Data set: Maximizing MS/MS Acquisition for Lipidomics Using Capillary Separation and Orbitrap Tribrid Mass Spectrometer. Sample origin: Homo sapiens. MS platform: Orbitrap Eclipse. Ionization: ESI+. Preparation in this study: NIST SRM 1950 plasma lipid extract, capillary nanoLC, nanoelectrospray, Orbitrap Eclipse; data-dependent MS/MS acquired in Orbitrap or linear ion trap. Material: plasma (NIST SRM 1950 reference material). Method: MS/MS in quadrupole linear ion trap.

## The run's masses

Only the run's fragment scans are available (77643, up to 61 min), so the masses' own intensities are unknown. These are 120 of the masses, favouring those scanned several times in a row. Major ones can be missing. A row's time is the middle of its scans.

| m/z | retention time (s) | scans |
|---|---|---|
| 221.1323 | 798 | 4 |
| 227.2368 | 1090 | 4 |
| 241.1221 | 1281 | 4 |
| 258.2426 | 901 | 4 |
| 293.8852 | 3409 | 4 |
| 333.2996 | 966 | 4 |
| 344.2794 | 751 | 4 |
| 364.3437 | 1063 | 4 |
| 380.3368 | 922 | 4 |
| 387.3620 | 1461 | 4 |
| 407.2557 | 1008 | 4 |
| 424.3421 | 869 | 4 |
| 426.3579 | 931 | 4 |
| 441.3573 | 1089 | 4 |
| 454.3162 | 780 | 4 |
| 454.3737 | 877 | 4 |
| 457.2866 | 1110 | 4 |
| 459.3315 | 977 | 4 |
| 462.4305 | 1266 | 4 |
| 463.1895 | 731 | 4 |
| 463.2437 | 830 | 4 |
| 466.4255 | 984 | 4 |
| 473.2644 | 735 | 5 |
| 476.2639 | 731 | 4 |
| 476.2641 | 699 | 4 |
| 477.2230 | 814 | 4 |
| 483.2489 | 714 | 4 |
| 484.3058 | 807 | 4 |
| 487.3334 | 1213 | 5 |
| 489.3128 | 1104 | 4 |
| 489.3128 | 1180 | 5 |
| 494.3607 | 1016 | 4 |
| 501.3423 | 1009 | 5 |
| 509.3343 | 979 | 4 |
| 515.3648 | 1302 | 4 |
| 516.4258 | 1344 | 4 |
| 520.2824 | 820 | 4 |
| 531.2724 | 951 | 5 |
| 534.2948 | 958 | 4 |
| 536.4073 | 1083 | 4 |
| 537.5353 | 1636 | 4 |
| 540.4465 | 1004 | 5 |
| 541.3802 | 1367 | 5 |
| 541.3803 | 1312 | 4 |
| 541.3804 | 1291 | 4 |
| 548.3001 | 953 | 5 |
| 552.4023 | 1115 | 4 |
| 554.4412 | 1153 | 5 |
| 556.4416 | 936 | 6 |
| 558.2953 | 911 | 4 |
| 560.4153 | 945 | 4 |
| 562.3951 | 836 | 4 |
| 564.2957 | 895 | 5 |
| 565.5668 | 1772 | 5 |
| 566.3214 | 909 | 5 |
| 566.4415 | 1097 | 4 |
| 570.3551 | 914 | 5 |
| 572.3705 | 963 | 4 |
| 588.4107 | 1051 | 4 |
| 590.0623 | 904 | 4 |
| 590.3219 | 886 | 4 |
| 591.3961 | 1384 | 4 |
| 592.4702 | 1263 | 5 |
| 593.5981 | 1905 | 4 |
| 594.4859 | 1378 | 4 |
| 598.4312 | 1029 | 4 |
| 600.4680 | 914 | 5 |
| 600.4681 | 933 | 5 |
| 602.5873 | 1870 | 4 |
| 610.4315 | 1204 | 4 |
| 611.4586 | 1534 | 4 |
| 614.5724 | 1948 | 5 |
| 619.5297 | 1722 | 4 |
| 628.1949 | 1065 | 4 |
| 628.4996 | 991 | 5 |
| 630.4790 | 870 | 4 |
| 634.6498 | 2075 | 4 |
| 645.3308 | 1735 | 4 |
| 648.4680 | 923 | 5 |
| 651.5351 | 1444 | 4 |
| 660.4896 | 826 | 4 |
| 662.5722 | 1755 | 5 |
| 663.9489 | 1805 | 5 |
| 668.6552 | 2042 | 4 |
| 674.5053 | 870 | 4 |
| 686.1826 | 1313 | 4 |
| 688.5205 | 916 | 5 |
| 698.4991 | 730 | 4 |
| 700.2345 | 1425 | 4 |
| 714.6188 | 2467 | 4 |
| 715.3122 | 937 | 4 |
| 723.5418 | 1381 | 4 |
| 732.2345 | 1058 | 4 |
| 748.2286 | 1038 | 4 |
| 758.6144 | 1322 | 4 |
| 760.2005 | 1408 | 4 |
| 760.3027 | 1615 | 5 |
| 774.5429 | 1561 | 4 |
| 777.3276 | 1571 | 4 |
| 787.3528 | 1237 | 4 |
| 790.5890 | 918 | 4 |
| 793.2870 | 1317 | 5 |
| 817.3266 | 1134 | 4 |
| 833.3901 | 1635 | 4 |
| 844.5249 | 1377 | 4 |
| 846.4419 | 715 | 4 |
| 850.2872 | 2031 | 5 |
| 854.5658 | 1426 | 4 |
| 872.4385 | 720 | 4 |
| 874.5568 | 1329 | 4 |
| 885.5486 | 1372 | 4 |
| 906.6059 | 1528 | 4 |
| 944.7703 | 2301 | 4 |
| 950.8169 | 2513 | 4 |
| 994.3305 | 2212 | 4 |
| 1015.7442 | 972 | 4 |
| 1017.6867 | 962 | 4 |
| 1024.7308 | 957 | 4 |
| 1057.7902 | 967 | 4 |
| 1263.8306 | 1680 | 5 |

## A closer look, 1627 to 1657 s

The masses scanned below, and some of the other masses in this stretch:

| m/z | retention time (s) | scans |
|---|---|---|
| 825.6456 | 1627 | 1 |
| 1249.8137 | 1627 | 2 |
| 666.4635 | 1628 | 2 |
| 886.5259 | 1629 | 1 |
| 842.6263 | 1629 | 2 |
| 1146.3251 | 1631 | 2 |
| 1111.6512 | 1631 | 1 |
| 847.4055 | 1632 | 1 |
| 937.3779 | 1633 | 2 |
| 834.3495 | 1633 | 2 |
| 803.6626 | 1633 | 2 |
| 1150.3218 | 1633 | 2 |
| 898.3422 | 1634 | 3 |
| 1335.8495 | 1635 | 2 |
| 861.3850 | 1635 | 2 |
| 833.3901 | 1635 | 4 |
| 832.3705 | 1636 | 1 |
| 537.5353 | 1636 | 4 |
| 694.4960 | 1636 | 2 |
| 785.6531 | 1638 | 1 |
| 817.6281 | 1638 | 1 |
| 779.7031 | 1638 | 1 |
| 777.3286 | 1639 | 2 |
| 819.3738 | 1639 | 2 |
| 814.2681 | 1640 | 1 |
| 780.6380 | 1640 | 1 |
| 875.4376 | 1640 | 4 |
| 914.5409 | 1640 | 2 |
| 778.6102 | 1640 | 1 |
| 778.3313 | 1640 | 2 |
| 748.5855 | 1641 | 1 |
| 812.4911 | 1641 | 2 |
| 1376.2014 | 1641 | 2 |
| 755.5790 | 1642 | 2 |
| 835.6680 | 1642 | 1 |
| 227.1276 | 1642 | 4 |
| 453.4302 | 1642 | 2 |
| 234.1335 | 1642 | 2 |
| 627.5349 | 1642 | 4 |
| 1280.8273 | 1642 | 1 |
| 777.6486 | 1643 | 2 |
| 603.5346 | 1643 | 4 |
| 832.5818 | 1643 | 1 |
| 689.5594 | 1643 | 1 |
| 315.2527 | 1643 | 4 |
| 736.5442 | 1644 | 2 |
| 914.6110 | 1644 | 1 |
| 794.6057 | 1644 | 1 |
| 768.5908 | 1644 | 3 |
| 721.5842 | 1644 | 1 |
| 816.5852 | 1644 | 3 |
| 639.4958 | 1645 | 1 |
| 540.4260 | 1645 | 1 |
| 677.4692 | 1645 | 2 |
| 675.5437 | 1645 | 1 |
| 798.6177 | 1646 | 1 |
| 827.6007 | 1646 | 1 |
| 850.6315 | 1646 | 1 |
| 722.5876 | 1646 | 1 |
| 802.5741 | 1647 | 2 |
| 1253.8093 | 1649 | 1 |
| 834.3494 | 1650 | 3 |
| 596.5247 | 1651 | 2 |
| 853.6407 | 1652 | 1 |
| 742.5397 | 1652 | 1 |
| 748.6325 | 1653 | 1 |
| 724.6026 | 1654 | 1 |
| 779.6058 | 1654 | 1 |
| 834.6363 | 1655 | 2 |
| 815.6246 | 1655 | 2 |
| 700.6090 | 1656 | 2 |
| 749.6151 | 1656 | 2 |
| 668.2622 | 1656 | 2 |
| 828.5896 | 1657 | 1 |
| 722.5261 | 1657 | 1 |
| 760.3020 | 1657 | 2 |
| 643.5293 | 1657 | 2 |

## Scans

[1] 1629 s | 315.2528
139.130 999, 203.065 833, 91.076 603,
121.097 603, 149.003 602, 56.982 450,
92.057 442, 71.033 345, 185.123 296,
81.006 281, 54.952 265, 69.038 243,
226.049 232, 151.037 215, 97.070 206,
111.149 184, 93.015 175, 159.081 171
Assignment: Ion formula probably C18H35O4+. Much of the strong signal is not assigned to this ion.

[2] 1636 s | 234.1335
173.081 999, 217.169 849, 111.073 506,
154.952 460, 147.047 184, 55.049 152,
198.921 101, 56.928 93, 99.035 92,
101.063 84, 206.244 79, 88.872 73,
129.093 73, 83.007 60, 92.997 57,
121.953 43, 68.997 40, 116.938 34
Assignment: Ion formula probably C10H20NO5+. Much of the strong signal is not assigned to this ion.

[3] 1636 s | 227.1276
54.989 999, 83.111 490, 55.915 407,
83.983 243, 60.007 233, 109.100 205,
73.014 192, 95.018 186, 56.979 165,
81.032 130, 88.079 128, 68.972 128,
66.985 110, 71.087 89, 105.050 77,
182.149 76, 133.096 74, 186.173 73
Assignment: The ion is C12H19O4+. This scan alone may not settle the call. Much of the strong signal is not assigned to this ion.

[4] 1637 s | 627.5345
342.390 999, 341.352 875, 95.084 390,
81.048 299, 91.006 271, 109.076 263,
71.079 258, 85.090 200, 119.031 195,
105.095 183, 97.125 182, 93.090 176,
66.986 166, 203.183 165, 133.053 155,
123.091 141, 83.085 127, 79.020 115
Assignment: Ion formula probably C41H71O4+. Much of the strong signal is not assigned to this ion.

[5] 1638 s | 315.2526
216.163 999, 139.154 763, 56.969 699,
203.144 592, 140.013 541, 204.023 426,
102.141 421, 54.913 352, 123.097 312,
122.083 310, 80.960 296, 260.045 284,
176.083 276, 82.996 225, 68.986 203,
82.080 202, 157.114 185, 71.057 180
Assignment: The ion is C18H35O4+. This scan alone may not settle the call. Much of the strong signal is not assigned to this ion.

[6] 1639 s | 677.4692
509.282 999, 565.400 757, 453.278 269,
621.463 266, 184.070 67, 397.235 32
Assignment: Ion formula probably C43H66O4P+. This scan alone may not settle the call.

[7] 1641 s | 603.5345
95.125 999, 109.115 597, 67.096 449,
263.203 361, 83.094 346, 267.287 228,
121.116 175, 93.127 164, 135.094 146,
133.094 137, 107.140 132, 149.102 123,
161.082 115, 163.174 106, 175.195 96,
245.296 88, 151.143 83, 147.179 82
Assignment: Ion formula probably C39H71O4+. This scan alone may not settle the call.

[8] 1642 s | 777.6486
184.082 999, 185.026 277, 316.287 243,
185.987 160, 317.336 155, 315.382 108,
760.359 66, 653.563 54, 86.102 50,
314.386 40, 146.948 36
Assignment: Ion formula probably C43H90N2O7P+. This scan alone may not settle the call.

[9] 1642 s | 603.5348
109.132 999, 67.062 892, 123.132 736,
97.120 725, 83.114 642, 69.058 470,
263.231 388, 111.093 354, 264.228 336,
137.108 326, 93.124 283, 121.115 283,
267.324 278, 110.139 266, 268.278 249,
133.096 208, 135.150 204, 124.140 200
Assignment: Ion formula probably C39H71O4+. This scan alone may not settle the call. Much of the strong signal is not assigned to this ion.

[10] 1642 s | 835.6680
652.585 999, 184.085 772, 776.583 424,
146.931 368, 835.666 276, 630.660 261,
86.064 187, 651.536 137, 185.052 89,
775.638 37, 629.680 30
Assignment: Ion formula probably C47H93N2NaO6P+. This scan alone may not settle the call.

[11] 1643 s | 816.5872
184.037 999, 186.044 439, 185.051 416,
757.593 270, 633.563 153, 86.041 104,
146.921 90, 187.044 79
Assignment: Ion formula probably C46H84NNaO7P+. Likely class: Glycerophospholipids. This scan alone may not settle the call.

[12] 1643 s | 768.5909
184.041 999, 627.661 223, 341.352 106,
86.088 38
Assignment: Ion formula probably C44H83NO7P+.

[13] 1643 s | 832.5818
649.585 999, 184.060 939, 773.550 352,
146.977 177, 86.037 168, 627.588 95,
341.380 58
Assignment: Ion formula probably C48H83NO8P+. This scan alone may not settle the call.

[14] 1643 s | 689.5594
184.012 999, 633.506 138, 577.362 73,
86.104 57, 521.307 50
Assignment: Ion formula probably C38H78N2O6P+.

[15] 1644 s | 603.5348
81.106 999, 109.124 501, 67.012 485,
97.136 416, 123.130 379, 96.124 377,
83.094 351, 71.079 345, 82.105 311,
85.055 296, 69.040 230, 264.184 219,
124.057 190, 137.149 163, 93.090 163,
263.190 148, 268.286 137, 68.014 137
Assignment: The ion is C39H71O4+. This scan alone may not settle the call. Much of the strong signal is not assigned to this ion.

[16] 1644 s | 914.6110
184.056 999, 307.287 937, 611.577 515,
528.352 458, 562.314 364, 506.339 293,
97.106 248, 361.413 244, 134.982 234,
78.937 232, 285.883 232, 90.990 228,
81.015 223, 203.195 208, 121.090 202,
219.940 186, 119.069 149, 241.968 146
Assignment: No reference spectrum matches. No confident formula.

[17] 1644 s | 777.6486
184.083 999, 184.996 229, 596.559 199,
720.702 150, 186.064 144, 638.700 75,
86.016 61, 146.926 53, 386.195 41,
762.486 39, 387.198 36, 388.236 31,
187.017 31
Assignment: Tentatively the lipid PC O-35:1 (C43H86NO7P, [M+NH4]+). This scan alone may not settle the call.
Peak formulas, by exact mass:
  m/z 596.559 C37H74NO4+ (loss of C6H16NO3P)
  m/z 184.996 C2H6N2O6P+
  m/z 184.083 C8H12N2O3+•

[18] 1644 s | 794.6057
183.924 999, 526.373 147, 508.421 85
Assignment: Ion formula probably C46H85NO7P+. Much of the strong signal is not assigned to this ion.

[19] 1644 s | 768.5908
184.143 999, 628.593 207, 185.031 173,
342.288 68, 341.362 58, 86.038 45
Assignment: Ion formula probably C44H83NO7P+. Much of the strong signal is not assigned to this ion.

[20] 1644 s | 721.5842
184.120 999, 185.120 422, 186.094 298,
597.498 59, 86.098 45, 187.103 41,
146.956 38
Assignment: Tentatively the lipid SM 34:0;O3 (C39H81N2O7P, [M+H]+). This scan alone may not settle the call.
Peak formulas, by exact mass:
  m/z 597.498 C36H70O4P+

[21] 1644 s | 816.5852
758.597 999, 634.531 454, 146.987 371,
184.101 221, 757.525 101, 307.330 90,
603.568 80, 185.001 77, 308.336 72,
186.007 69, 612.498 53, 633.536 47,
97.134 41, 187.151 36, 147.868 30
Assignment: Ion formula probably C46H84NNaO7P+. This scan alone may not settle the call.

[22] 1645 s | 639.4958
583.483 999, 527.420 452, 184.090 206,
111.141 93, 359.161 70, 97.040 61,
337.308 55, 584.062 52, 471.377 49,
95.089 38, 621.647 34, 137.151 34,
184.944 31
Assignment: The ion is C39H68NaO5+. Another ion of the same compound would help confirm this.

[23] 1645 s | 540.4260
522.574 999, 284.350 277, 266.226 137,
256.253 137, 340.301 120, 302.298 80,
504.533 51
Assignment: Ion formula probably C31H58NO6+. This scan alone may not settle the call. Much of the strong signal is not assigned to this ion.

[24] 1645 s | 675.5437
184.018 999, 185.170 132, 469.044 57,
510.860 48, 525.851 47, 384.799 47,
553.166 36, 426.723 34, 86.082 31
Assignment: Ion formula probably C37H76N2O6P+.

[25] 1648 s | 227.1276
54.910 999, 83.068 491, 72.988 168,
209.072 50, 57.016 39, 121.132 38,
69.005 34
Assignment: The ion is C12H19O4+. This scan alone may not settle the call. Much of the strong signal is not assigned to this ion.

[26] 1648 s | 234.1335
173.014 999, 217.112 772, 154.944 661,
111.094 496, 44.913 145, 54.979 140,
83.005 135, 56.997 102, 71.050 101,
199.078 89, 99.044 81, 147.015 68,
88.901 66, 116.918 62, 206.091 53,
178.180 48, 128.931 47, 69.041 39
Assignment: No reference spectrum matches. No confident formula.

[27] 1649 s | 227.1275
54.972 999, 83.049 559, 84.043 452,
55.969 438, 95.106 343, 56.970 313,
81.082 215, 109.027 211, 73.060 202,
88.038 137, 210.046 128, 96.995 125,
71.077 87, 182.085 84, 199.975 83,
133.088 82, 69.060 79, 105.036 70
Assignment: The ion is C12H19O4+. This scan alone may not settle the call. Much of the strong signal is not assigned to this ion.

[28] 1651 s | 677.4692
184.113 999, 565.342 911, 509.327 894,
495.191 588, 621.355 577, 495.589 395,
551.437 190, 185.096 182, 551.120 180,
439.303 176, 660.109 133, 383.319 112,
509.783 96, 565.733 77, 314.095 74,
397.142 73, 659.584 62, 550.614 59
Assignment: Ion formula probably C43H66O4P+. This scan alone may not settle the call. Much of the strong signal is not assigned to this ion.

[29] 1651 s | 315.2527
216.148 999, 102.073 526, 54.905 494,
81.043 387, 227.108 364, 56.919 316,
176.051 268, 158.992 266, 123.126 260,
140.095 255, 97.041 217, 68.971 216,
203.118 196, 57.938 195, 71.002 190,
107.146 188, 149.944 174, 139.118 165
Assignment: Ion formula probably C18H35O4+. This scan alone may not settle the call. Much of the strong signal is not assigned to this ion.

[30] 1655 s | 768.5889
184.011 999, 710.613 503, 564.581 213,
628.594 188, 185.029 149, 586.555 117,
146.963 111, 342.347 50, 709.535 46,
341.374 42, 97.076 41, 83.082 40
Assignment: Ion formula probably C44H83NO7P+. This scan alone may not settle the call. Much of the strong signal is not assigned to this ion.

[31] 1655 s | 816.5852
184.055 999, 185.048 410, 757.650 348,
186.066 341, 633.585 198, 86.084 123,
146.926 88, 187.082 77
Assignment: Ion formula probably C46H84NNaO7P+. This scan alone may not settle the call.

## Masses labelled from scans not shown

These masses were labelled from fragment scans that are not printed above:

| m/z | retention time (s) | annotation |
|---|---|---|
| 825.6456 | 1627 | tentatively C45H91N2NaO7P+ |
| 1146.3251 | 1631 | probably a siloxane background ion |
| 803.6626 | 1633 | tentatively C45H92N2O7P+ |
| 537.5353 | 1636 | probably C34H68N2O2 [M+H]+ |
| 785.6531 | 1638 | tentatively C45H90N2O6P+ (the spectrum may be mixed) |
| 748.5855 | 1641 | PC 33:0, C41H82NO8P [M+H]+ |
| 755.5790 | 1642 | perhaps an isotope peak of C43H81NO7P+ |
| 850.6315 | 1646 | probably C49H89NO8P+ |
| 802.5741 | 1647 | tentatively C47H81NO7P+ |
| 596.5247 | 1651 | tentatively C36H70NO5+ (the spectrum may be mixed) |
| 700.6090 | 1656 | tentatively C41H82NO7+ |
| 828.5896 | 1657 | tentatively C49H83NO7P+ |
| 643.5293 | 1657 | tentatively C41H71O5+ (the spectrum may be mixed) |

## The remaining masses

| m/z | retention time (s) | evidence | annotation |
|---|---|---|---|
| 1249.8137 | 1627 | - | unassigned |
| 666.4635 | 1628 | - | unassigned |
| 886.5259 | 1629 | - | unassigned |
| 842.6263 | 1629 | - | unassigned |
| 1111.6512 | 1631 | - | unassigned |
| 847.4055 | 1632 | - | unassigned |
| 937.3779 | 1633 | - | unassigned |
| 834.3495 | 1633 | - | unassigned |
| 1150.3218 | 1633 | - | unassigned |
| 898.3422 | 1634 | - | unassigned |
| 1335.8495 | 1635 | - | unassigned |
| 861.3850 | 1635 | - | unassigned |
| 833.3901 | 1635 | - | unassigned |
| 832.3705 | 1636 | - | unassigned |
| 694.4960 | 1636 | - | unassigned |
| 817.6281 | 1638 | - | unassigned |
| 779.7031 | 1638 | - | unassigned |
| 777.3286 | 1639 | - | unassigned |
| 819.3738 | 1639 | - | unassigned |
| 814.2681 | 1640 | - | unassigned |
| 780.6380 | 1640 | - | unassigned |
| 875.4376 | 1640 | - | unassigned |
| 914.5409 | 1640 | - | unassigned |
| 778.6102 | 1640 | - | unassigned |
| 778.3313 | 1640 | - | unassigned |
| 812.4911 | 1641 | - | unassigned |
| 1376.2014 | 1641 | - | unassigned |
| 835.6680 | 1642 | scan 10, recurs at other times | tentatively C47H93N2NaO6P+ (perhaps background, or a peak's tail) |
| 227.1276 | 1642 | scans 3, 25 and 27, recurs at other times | probably C12H19O4+ (the spectrum may be mixed) (perhaps background, or a peak's tail) |
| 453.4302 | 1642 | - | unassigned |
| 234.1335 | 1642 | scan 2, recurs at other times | tentatively C10H20NO5+ (the spectrum may be mixed) (perhaps background, or a peak's tail) |
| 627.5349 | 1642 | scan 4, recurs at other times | tentatively C41H71O4+ (the spectrum may be mixed) (perhaps background, or a peak's tail) |
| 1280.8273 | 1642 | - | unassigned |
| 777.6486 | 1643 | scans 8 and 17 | tentatively PC O-35:1, C43H86NO7P [M+NH4]+ |
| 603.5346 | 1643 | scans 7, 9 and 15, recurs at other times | tentatively C39H71O4+ (perhaps background, or a peak's tail) |
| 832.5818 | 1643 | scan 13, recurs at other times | tentatively C48H83NO8P+ (perhaps background, or a peak's tail) |
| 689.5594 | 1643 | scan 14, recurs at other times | tentatively C38H78N2O6P+ (perhaps background, or a peak's tail) |
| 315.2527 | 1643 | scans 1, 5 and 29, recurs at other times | tentatively C18H35O4+ (the spectrum may be mixed) (perhaps background, or a peak's tail) |
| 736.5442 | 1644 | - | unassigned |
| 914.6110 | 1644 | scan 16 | unassigned |
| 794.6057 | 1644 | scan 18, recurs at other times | tentatively C46H85NO7P+ (the spectrum may be mixed) (perhaps background, or a peak's tail) |
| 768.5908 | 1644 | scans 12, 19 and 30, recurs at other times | tentatively C44H83NO7P+ (perhaps background, or a peak's tail) |
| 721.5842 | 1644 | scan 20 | tentatively SM 34:0;O3, C39H81N2O7P [M+H]+ |
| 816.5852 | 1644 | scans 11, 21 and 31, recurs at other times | tentatively C46H84NNaO7P+ (perhaps background, or a peak's tail) |
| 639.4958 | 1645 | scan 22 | probably C39H68NaO5+ |
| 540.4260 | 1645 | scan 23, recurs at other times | tentatively C31H58NO6+ (the spectrum may be mixed) (perhaps background, or a peak's tail) |
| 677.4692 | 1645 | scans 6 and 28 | tentatively C43H66O4P+ |
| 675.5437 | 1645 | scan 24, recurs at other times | tentatively C37H76N2O6P+ (perhaps background, or a peak's tail) |
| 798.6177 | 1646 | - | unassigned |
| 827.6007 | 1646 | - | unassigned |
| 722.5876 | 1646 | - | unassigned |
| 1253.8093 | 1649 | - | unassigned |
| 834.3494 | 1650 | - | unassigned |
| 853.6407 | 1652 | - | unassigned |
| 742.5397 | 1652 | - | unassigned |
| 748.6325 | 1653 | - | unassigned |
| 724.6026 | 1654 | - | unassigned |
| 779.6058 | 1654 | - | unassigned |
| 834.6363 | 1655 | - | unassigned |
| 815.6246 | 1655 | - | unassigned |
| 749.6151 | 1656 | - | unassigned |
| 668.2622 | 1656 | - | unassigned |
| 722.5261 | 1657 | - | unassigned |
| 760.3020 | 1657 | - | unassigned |